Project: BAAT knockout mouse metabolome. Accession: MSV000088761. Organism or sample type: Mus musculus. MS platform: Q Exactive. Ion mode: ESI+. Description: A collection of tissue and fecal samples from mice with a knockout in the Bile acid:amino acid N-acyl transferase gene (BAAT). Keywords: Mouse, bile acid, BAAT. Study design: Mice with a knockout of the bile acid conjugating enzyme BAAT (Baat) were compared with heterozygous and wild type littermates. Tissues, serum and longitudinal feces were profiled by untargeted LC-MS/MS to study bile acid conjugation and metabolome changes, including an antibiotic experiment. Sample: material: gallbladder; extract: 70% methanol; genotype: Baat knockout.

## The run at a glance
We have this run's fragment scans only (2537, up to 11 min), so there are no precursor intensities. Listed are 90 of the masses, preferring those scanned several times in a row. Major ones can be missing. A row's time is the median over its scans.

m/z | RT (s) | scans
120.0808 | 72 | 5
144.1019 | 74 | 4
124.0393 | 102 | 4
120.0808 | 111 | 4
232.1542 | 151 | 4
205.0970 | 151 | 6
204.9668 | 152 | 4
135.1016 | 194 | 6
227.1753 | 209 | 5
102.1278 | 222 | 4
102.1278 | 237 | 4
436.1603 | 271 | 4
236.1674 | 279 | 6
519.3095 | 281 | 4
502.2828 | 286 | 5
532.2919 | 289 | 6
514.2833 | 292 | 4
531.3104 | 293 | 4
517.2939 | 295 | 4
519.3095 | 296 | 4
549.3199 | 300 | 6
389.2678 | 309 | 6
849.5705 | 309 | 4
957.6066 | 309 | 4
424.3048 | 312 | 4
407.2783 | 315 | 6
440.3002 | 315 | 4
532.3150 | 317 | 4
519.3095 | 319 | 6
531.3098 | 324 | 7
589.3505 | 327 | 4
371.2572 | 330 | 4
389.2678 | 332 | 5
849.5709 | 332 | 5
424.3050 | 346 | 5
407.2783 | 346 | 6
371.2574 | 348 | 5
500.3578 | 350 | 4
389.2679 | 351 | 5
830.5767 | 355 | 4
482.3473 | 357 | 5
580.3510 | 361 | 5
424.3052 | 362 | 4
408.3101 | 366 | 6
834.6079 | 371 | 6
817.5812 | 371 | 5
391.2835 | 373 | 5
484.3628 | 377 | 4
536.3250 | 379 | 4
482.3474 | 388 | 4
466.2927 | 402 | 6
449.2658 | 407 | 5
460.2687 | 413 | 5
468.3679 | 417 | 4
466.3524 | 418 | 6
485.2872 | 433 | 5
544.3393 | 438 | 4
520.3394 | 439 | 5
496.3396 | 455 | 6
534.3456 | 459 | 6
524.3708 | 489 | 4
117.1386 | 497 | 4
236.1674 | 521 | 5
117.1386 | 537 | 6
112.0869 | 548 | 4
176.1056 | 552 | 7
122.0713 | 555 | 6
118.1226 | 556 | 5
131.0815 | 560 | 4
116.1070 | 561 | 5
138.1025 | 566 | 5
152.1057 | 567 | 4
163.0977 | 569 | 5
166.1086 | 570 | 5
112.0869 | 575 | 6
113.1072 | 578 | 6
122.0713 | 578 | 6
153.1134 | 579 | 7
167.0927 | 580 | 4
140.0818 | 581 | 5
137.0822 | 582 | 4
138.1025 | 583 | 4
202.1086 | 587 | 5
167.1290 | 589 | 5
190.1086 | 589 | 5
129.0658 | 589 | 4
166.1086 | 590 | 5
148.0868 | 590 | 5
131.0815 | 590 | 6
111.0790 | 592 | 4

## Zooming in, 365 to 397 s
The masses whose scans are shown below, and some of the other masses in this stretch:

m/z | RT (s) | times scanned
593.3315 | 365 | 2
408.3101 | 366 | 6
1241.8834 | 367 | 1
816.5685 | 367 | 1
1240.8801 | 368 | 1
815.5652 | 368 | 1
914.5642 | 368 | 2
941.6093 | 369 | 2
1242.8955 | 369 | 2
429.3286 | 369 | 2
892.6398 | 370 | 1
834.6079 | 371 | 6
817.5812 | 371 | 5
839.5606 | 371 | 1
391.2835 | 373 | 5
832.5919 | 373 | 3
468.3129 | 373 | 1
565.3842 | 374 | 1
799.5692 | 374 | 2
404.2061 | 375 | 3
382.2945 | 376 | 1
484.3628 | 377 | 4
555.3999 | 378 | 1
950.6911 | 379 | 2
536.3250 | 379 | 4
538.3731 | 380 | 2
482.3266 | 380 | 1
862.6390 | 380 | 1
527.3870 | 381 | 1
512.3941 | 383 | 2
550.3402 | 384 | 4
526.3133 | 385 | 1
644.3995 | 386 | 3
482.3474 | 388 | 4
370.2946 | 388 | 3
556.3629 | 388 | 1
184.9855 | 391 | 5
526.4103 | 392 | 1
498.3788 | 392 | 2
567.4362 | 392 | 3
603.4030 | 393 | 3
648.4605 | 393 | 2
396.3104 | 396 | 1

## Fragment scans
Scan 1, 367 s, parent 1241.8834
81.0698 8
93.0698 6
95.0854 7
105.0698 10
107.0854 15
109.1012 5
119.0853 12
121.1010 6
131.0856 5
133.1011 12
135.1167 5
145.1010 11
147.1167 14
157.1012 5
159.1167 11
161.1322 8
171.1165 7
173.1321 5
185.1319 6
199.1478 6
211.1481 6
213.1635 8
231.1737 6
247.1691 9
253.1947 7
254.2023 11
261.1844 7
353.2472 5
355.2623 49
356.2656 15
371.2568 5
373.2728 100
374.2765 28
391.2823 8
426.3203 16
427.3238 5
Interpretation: Small ions: 171.1165 C13H15+, 161.1322 C12H17+, 159.1167 C12H15+, 147.1167 C11H15+, 145.1010 C11H13+, 135.1167 C10H15+, 133.1011 C10H13+, 131.0856 C10H11+, 121.1010 C9H13+, 119.0853 C9H11+, 109.1012 C8H13+, 107.0854 C8H11+, 105.0698 C8H9+, 95.0854 C7H11+, 93.0698 C7H9+, 81.0698 C6H9+. No formula scored well. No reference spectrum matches.

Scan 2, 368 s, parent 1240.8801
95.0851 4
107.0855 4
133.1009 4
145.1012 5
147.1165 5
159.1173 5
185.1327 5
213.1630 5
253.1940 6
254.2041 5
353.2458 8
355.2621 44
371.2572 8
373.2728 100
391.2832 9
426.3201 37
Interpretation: Small ions: 159.1173 C12H15+, 147.1165 C11H15+, 145.1012 C11H13+. No formula scored well. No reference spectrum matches.

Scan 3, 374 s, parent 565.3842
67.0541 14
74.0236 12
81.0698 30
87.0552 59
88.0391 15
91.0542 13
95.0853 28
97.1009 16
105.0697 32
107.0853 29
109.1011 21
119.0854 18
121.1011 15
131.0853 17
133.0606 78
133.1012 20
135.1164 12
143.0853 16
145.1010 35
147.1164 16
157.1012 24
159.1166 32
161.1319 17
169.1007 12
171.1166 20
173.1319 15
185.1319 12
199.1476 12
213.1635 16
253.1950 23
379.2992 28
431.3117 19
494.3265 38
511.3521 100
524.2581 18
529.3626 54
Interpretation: C31H53N2O7+; most likely C31H52N2O7 as [M+H]+. No structure assigned.
Peak assignments:
67.0541 = C5H7+
74.0236 = C2H4NO2+
81.0698 = C6H9+
87.0552 = C3H7N2O+
88.0391 = C3H6NO2+
91.0542 = C7H7+
95.0853 = C7H11+
97.1009 = C7H13+
105.0697 = C8H9+
107.0853 = C8H11+
109.1011 = C8H13+
119.0854 = C9H11+
121.1011 = C9H13+
131.0853 = C10H11+
133.0606 = C4H9N2O3+
133.1012 = C10H13+
135.1164 = C10H15+
143.0853 = C11H11+
145.1010 = C11H13+
147.1164 = C11H15+
157.1012 = C12H13+
159.1166 = C12H15+
161.1319 = C12H17+
169.1007 = C13H13+
171.1166 = C13H15+
173.1319 = C13H17+
185.1319 = C14H17+
199.1476 = C15H19+
213.1635 = C16H21+
253.1950 = C19H25+
431.3117 = C22H43N2O6+
494.3265 = C31H44NO4+
511.3521 = C31H47N2O4+ loss of 3 H2O
529.3626 = C31H49N2O5+ loss of 2 H2O

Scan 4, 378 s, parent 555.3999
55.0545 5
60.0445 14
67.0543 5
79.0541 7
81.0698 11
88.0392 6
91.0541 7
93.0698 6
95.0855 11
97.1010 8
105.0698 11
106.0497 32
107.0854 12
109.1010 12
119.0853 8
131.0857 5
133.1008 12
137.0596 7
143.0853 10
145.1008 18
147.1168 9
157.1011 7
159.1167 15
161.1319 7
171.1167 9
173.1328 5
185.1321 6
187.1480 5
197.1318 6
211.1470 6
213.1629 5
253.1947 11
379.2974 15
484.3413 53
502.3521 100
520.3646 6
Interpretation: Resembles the [M+NH4]+ spectrum of trihydroxycholestanoic acid (CC(CCCC(C)C1CCC2C3C(O)CC4CC(O)CCC4(C)C3CC(O)C12C)C(=O)O, m/z 468.3684); the precursor differs by +C3H5NO2. That gives C30H51NO7 ([M+NH4]+). Treat the relationship as a lead only.
Peak assignments:
81.0698 = C6H9+
91.0541 = C7H7+
93.0698 = C7H9+
95.0855 = C7H11+
97.1010 = C7H13+
105.0698 = C8H9+
107.0854 = C8H11+
109.1010 = C8H13+
119.0853 = C9H11+
131.0857 = C10H11+
133.1008 = C10H13+
145.1008 = C11H13+
147.1168 = C11H15+
157.1011 = C12H13+
159.1167 = C12H15+
161.1319 = C12H17+
171.1167 = C13H15+
173.1328 = C13H17+
185.1321 = C14H17+
187.1480 = C14H19+
197.1318 = C15H17+
213.1629 = C16H21+
253.1947 = C19H25+
484.3413 = C30H46NO4+
502.3521 = C30H48NO5+ loss of 2 H2O + NH3
520.3646 = C30H50NO6+ loss of H2O + NH3

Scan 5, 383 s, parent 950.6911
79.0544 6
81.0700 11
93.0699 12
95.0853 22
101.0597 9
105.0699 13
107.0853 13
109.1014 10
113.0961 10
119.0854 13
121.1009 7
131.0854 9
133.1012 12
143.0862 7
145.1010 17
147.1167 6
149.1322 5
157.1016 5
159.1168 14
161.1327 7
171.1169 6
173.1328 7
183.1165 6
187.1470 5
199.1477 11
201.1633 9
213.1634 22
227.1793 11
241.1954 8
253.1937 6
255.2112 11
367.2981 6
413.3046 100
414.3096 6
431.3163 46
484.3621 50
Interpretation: [2M+NH4]+ of C27H46O6; probably CC(CCCC(CO)C(=O)O)C1CCC2C3C(O)CC4CC(O)CCC4(C)C3CC(O)C12C or a near isomer. Class: Steroids and steroid derivatives. Another ion of the same compound would help confirm this.
Peak assignments:
79.0544 = C6H7+
81.0700 = C6H9+
93.0699 = C7H9+
95.0853 = C7H11+
101.0597 = C5H9O2+
105.0699 = C8H9+
107.0853 = C8H11+
109.1014 = C8H13+
113.0961 = C7H13O+
119.0854 = C9H11+
121.1009 = C9H13+
131.0854 = C10H11+
133.1012 = C10H13+
143.0862 = C11H11+
145.1010 = C11H13+
147.1167 = C11H15+
149.1322 = C11H17+
157.1016 = C12H13+
159.1168 = C12H15+
161.1327 = C12H17+
171.1169 = C13H15+
173.1328 = C13H17+
183.1165 = C14H15+
187.1470 = C14H19+
199.1477 = C15H19+
201.1633 = C15H21+
213.1634 = C16H21+
227.1793 = C17H23+
241.1954 = C18H25+
255.2112 = C19H27+
367.2981 = C26H39O+
413.3046 = C27H41O3+
431.3163 = C27H43O4+
484.3621 = C27H50NO6+

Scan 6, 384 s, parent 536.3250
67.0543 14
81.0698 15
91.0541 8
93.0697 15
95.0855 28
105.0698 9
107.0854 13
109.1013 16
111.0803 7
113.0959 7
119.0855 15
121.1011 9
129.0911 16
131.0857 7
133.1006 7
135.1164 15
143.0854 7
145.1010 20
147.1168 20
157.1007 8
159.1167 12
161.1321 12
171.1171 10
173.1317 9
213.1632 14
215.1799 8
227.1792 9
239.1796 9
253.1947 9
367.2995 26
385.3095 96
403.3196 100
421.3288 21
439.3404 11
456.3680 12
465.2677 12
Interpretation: C26H50NO8S+; most likely C26H46O8S as [M+NH4]+. No structure assigned.
Chance of each structure for C26H46O8S [M+NH4]+:
CC(CCC(CCO)OS(=O)(=O)O)C1CCC2C3C(O)CC4CC(O)CCC4(C)C3CC(O)C12C, p=0.18
CC(CCC(O)CCOS(=O)(=O)O)C1CCC2C3C(O)CC4CC(O)CCC4(C)C3CC(O)C12C (in silico), p=0.07
other, p=0.75
Peak assignments:
67.0543 = C5H7+
81.0698 = C6H9+
91.0541 = C7H7+
93.0697 = C7H9+
95.0855 = C7H11+
105.0698 = C8H9+
107.0854 = C8H11+
109.1013 = C8H13+
111.0803 = C7H11O+
113.0959 = C7H13O+
119.0855 = C9H11+
121.1011 = C9H13+
129.0911 = C7H13O2+
131.0857 = C10H11+
133.1006 = C10H13+
135.1164 = C10H15+
143.0854 = C11H11+
145.1010 = C11H13+
147.1168 = C11H15+
157.1007 = C12H13+
159.1167 = C12H15+
161.1321 = C12H17+
171.1171 = C13H15+
173.1317 = C13H17+
213.1632 = C16H21+
215.1799 = C16H23+
227.1792 = C17H23+
239.1796 = C18H23+
253.1947 = C19H25+
439.3404 = C26H47O5+ loss of H3NO3S
456.3680 = C26H50NO5+ loss of SO3
465.2677 = C26H41O5S+

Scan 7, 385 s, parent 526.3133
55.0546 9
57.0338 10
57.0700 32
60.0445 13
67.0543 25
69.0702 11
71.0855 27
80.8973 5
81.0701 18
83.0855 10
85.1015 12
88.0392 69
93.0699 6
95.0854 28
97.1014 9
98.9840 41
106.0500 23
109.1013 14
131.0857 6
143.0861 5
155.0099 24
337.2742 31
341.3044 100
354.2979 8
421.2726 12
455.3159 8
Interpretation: A weak lead: LPS 18:0, C24H48NO9P, [M+H]+.
Peak assignments:
55.0546 = C4H7+
57.0338 = C3H5O+
57.0700 = C4H9+
60.0445 = C2H6NO+
67.0543 = C5H7+
69.0702 = C5H9+
71.0855 = C5H11+
81.0701 = C6H9+
83.0855 = C6H11+
85.1015 = C6H13+
88.0392 = C3H6NO2+
93.0699 = C7H9+
95.0854 = C7H11+
97.1014 = C7H13+
98.9840 = H4O4P+
106.0500 = C3H8NO3+
109.1013 = C8H13+
131.0857 = C10H11+
143.0861 = C11H11+
155.0099 = C3H8O5P+
337.2742 = C21H37O3+
341.3044 = C21H41O3+
421.2726 = C21H42O6P+

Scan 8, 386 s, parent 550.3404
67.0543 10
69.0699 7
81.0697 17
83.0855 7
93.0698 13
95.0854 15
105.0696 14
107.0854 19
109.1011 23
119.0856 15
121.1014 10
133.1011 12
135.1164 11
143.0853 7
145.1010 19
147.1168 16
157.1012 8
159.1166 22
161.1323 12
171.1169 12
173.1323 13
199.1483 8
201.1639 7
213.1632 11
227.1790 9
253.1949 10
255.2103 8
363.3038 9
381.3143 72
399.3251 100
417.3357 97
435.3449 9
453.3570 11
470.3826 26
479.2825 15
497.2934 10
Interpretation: Ion formula C27H52NO8S+; adduct and structure open.
Peak assignments:
67.0543 = C5H7+
69.0699 = C5H9+
81.0697 = C6H9+
83.0855 = C6H11+
93.0698 = C7H9+
95.0854 = C7H11+
105.0696 = C8H9+
107.0854 = C8H11+
109.1011 = C8H13+
119.0856 = C9H11+
121.1014 = C9H13+
133.1011 = C10H13+
135.1164 = C10H15+
143.0853 = C11H11+
145.1010 = C11H13+
147.1168 = C11H15+
157.1012 = C12H13+
159.1166 = C12H15+
161.1323 = C12H17+
171.1169 = C13H15+
173.1323 = C13H17+
199.1483 = C15H19+
201.1639 = C15H21+
213.1632 = C16H21+
227.1790 = C17H23+
253.1949 = C19H25+
255.2103 = C19H27+
453.3570 = C27H49O5+ loss of H3NO3S
470.3826 = C27H52NO5+ loss of SO3
479.2825 = C27H43O5S+
497.2934 = C27H45O6S+ loss of 2 H2O + NH3

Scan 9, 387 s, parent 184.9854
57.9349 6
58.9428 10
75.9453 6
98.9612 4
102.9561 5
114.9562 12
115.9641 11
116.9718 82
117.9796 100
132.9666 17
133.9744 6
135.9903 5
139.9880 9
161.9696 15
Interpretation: Reads as inorganic or metal-containing ion.

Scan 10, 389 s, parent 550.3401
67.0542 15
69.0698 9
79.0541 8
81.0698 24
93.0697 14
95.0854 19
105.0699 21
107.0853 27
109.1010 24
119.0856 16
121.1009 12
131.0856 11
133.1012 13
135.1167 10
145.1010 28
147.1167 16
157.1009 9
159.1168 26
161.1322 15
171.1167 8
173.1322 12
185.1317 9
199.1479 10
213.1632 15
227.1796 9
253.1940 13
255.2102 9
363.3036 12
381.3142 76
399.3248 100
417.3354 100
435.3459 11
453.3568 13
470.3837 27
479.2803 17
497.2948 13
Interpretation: Ion formula C27H52NO8S+; adduct and structure open.
Peak assignments:
67.0542 = C5H7+
69.0698 = C5H9+
79.0541 = C6H7+
81.0698 = C6H9+
93.0697 = C7H9+
95.0854 = C7H11+
105.0699 = C8H9+
107.0853 = C8H11+
109.1010 = C8H13+
119.0856 = C9H11+
121.1009 = C9H13+
131.0856 = C10H11+
133.1012 = C10H13+
135.1167 = C10H15+
145.1010 = C11H13+
147.1167 = C11H15+
157.1009 = C12H13+
159.1168 = C12H15+
161.1322 = C12H17+
171.1167 = C13H15+
173.1322 = C13H17+
185.1317 = C14H17+
199.1479 = C15H19+
213.1632 = C16H21+
227.1796 = C17H23+
253.1940 = C19H25+
255.2102 = C19H27+
453.3568 = C27H49O5+ loss of H3NO3S
470.3837 = C27H52NO5+ loss of SO3
479.2803 = C27H43O5S+

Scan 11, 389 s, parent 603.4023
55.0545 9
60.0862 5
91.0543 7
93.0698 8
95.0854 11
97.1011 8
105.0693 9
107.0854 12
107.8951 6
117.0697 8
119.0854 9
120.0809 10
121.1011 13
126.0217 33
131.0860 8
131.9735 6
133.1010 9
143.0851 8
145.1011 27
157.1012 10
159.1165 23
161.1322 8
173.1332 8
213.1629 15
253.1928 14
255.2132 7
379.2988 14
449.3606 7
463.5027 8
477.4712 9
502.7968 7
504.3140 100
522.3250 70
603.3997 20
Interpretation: Best ion formula, uncertain: C31H59N2O7S+.
Peak assignments:
55.0545 = C4H7+
91.0543 = C7H7+
93.0698 = C7H9+
95.0854 = C7H11+
97.1011 = C7H13+
105.0693 = C8H9+
107.0854 = C8H11+
117.0697 = C9H9+
119.0854 = C9H11+
120.0809 = C8H10N+
121.1011 = C9H13+
126.0217 = C2H8NO3S+
131.0860 = C10H11+
133.1010 = C10H13+
143.0851 = C11H11+
145.1011 = C11H13+
157.1012 = C12H13+
159.1165 = C12H15+
161.1322 = C12H17+
173.1332 = C13H17+
213.1629 = C16H21+
255.2132 = C16H31S+
379.2988 = C19H43N2O3S+
449.3606 = C28H49O4+
504.3140 = C29H46NO4S+
522.3250 = C29H48NO5S+
603.3997 = C31H59N2O7S+ (precursor)

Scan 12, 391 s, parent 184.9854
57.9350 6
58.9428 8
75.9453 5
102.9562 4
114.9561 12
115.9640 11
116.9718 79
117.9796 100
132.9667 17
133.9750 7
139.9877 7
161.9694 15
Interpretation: Reads as inorganic or metal-containing ion.

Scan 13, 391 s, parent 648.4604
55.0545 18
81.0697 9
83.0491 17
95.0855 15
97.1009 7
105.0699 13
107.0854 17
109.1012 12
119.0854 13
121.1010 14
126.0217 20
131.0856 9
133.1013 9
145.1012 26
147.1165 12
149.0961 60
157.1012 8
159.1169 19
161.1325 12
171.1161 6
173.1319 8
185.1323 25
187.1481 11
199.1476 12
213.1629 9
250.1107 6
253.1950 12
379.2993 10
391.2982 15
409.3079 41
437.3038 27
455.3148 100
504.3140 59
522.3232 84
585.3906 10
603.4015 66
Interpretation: Neutral losses: C2H7N to 603.4015. Small ions: 173.1319 C13H17+, 171.1161 C13H15+, 161.1325 C12H17+, 159.1169 C12H15+, 157.1012 C12H13+, 149.0961 C10H13O+, 147.1165 C11H15+, 145.1012 C11H13+, 133.1013 C10H13+, 131.0856 C10H11+, 121.1010 C9H13+, 119.0854 C9H11+, 109.1012 C8H13+, 107.0854 C8H11+, 105.0699 C8H9+, 97.1009 C7H13+, 95.0855 C7H11+, 83.0491 C5H7O+, 81.0697 C6H9+, 55.0545 C4H7+. No formula scored well. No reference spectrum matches.

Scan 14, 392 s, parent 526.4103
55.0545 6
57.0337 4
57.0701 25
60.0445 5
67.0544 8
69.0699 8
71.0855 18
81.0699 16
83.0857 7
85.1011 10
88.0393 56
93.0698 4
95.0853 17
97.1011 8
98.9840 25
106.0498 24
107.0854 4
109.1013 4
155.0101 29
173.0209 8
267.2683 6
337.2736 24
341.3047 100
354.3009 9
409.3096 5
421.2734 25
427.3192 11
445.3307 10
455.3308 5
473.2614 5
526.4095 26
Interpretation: Candidate ion formulas, none certain: C30H56NO6+ 0.58. Under C30H56NO6+: fragments: 445.3307 C28H45O4+, 427.3192 C28H43O3+, 409.3096 C28H41O2+, 354.3009 C21H40NO3+, 341.3047 C21H41O3+, 337.2736 C21H37O3+, 267.2683 C18H35O+, 109.1013 C8H13+, 107.0854 C8H11+, 97.1011 C7H13+, 95.0853 C7H11+, 93.0698 C7H9+, 85.1011 C6H13+, 83.0857 C6H11+, 81.0699 C6H9+, 71.0855 C5H11+, 69.0699 C5H9+, 67.0544 C5H7+, 57.0701 C4H9+, 57.0337 C3H5O+, 55.0545 C4H7+. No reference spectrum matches.

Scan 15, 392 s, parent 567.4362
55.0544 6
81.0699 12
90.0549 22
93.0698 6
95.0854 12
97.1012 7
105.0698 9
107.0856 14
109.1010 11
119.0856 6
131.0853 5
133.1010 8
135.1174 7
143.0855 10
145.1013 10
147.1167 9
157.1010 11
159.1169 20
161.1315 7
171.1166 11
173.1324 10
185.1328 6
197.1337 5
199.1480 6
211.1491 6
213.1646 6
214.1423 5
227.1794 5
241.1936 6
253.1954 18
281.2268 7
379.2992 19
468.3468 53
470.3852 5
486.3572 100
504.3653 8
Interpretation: Best ion formula, uncertain: C32H59N2O6+.
Peak assignments:
55.0544 = C4H7+
81.0699 = C6H9+
90.0549 = C3H8NO2+
93.0698 = C7H9+
95.0854 = C7H11+
97.1012 = C7H13+
105.0698 = C8H9+
107.0856 = C8H11+
109.1010 = C8H13+
119.0856 = C9H11+
131.0853 = C10H11+
133.1010 = C10H13+
135.1174 = C10H15+
143.0855 = C11H11+
145.1013 = C11H13+
147.1167 = C11H15+
157.1010 = C12H13+
159.1169 = C12H15+
161.1315 = C12H17+
171.1166 = C13H15+
173.1324 = C13H17+
185.1328 = C14H17+
199.1480 = C15H19+
213.1646 = C16H21+
227.1794 = C17H23+
253.1954 = C19H25+
281.2268 = C21H29+
468.3468 = C30H46NO3+
470.3852 = C27H52NO5+ loss of C5H7NO
486.3572 = C30H48NO4+

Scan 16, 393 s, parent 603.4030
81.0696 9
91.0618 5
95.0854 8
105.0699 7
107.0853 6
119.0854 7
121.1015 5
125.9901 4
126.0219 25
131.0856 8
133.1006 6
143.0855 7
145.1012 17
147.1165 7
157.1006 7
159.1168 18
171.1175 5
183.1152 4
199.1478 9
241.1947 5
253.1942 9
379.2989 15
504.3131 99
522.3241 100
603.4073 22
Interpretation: Best ion formula, uncertain: C31H59N2O7S+.
Peak assignments:
81.0696 = C6H9+
95.0854 = C7H11+
105.0699 = C8H9+
107.0853 = C8H11+
119.0854 = C9H11+
121.1015 = C9H13+
126.0219 = C2H8NO3S+
131.0856 = C10H11+
133.1006 = C10H13+
143.0855 = C11H11+
145.1012 = C11H13+
147.1165 = C11H15+
157.1006 = C12H13+
159.1168 = C12H15+
171.1175 = C13H15+
199.1478 = C15H19+
241.1947 = C18H25+
253.1942 = C19H25+
379.2989 = C19H43N2O3S+
504.3131 = C29H46NO4S+
522.3241 = C29H48NO5S+
603.4073 = C31H59N2O7S+ (precursor)

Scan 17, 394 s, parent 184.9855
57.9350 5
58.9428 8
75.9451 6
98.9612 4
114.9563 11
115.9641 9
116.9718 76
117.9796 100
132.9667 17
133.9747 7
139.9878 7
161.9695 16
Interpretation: Reads as inorganic or metal-containing ion.

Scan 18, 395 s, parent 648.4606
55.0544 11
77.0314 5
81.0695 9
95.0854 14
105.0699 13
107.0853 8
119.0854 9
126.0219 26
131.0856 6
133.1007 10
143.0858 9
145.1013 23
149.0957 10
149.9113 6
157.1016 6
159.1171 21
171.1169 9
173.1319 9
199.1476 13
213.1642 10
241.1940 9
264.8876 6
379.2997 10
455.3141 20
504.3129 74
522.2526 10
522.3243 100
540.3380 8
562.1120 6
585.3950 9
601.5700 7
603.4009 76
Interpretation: Small ions: 173.1319 C13H17+, 171.1169 C13H15+, 159.1171 C12H15+, 157.1016 C12H13+, 149.0957 C10H13O+, 145.1013 C11H13+, 143.0858 C11H11+, 133.1007 C10H13+, 131.0856 C10H11+, 119.0854 C9H11+, 107.0853 C8H11+, 105.0699 C8H9+, 95.0854 C7H11+, 81.0695 C6H9+, 55.0544 C4H7+. No formula scored well. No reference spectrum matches.

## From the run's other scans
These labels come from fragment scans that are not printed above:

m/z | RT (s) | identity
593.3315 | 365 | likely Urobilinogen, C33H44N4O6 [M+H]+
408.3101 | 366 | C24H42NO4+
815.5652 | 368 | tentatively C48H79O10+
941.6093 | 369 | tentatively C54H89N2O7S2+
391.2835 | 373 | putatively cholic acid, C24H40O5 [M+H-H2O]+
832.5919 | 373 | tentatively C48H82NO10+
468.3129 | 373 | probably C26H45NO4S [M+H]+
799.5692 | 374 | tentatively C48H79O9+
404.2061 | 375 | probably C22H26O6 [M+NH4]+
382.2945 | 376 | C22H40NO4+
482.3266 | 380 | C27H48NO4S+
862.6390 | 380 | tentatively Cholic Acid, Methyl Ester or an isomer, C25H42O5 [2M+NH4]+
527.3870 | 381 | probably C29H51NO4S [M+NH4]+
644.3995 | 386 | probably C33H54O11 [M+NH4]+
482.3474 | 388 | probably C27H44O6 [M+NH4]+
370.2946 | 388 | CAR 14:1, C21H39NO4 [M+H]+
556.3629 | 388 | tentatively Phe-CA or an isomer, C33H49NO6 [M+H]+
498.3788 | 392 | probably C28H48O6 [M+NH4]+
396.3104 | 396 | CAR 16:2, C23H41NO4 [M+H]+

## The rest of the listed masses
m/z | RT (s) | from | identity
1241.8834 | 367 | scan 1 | unknown
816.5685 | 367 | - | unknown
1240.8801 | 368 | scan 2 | unknown
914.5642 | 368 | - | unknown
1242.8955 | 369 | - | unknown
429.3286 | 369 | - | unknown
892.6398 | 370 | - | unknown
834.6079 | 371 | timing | probably [2M+NH4]+ of the molecule that gives 391.2835 (putatively cholic acid)
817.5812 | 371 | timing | probably [2M+H]+ of the molecule that gives 391.2835 (putatively cholic acid)
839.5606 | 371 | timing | probably [2M+Na]+ of the molecule that gives 391.2835 (putatively cholic acid)
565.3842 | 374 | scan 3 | probably C31H52N2O7 [M+H]+
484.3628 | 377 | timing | probably [M+NH4]+ of the molecule that gives 950.6911 (C27H46O6)
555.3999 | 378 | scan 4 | probably C30H51NO7 [M+NH4]+
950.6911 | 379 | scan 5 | likely CC(CCCC(CO)C(=O)O)C1CCC2C3C(O)CC4CC(O)CCC4(C)C3CC(O)C12C or an isomer, C27H46O6 [2M+NH4]+
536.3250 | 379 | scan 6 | probably C26H46O8S [M+NH4]+
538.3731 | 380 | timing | probably [M+H]+ of the molecule that gives 555.3999 (C30H51NO7)
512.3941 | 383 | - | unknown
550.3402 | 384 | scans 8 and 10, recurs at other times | C27H52NO8S+ (perhaps background, or a peak's tail)
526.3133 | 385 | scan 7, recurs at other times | tentatively LPS 18:0, C24H48NO9P [M+H]+ (perhaps background, or a peak's tail)
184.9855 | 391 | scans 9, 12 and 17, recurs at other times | probably an inorganic or metal-containing ion (perhaps background, or a peak's tail)
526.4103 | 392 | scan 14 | unknown
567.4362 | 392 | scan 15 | tentatively C32H59N2O6+
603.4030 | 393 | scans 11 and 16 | tentatively C31H59N2O7S+
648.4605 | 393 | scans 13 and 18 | unknown

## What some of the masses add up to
- At 373 s, 4 masses probably come from one molecule, putatively cholic acid (C24H40O5): 391.2835 [M+H-H2O]+, 817.5812 [2M+H]+, 839.5606 [2M+Na]+ and 834.6079 [2M+NH4]+.
- At 378 s, 2 masses probably come from one molecule, C30H51NO7: 555.3999 [M+NH4]+ and 538.3731 [M+H]+.
- At 379 s, 2 masses probably come from one molecule, likely CC(CCCC(CO)C(=O)O)C1CCC2C3C(O)CC4CC(O)CCC4(C)C3CC(O)C12C or an isomer (C27H46O6): 950.6911 [2M+NH4]+ and 484.3628 [M+NH4]+.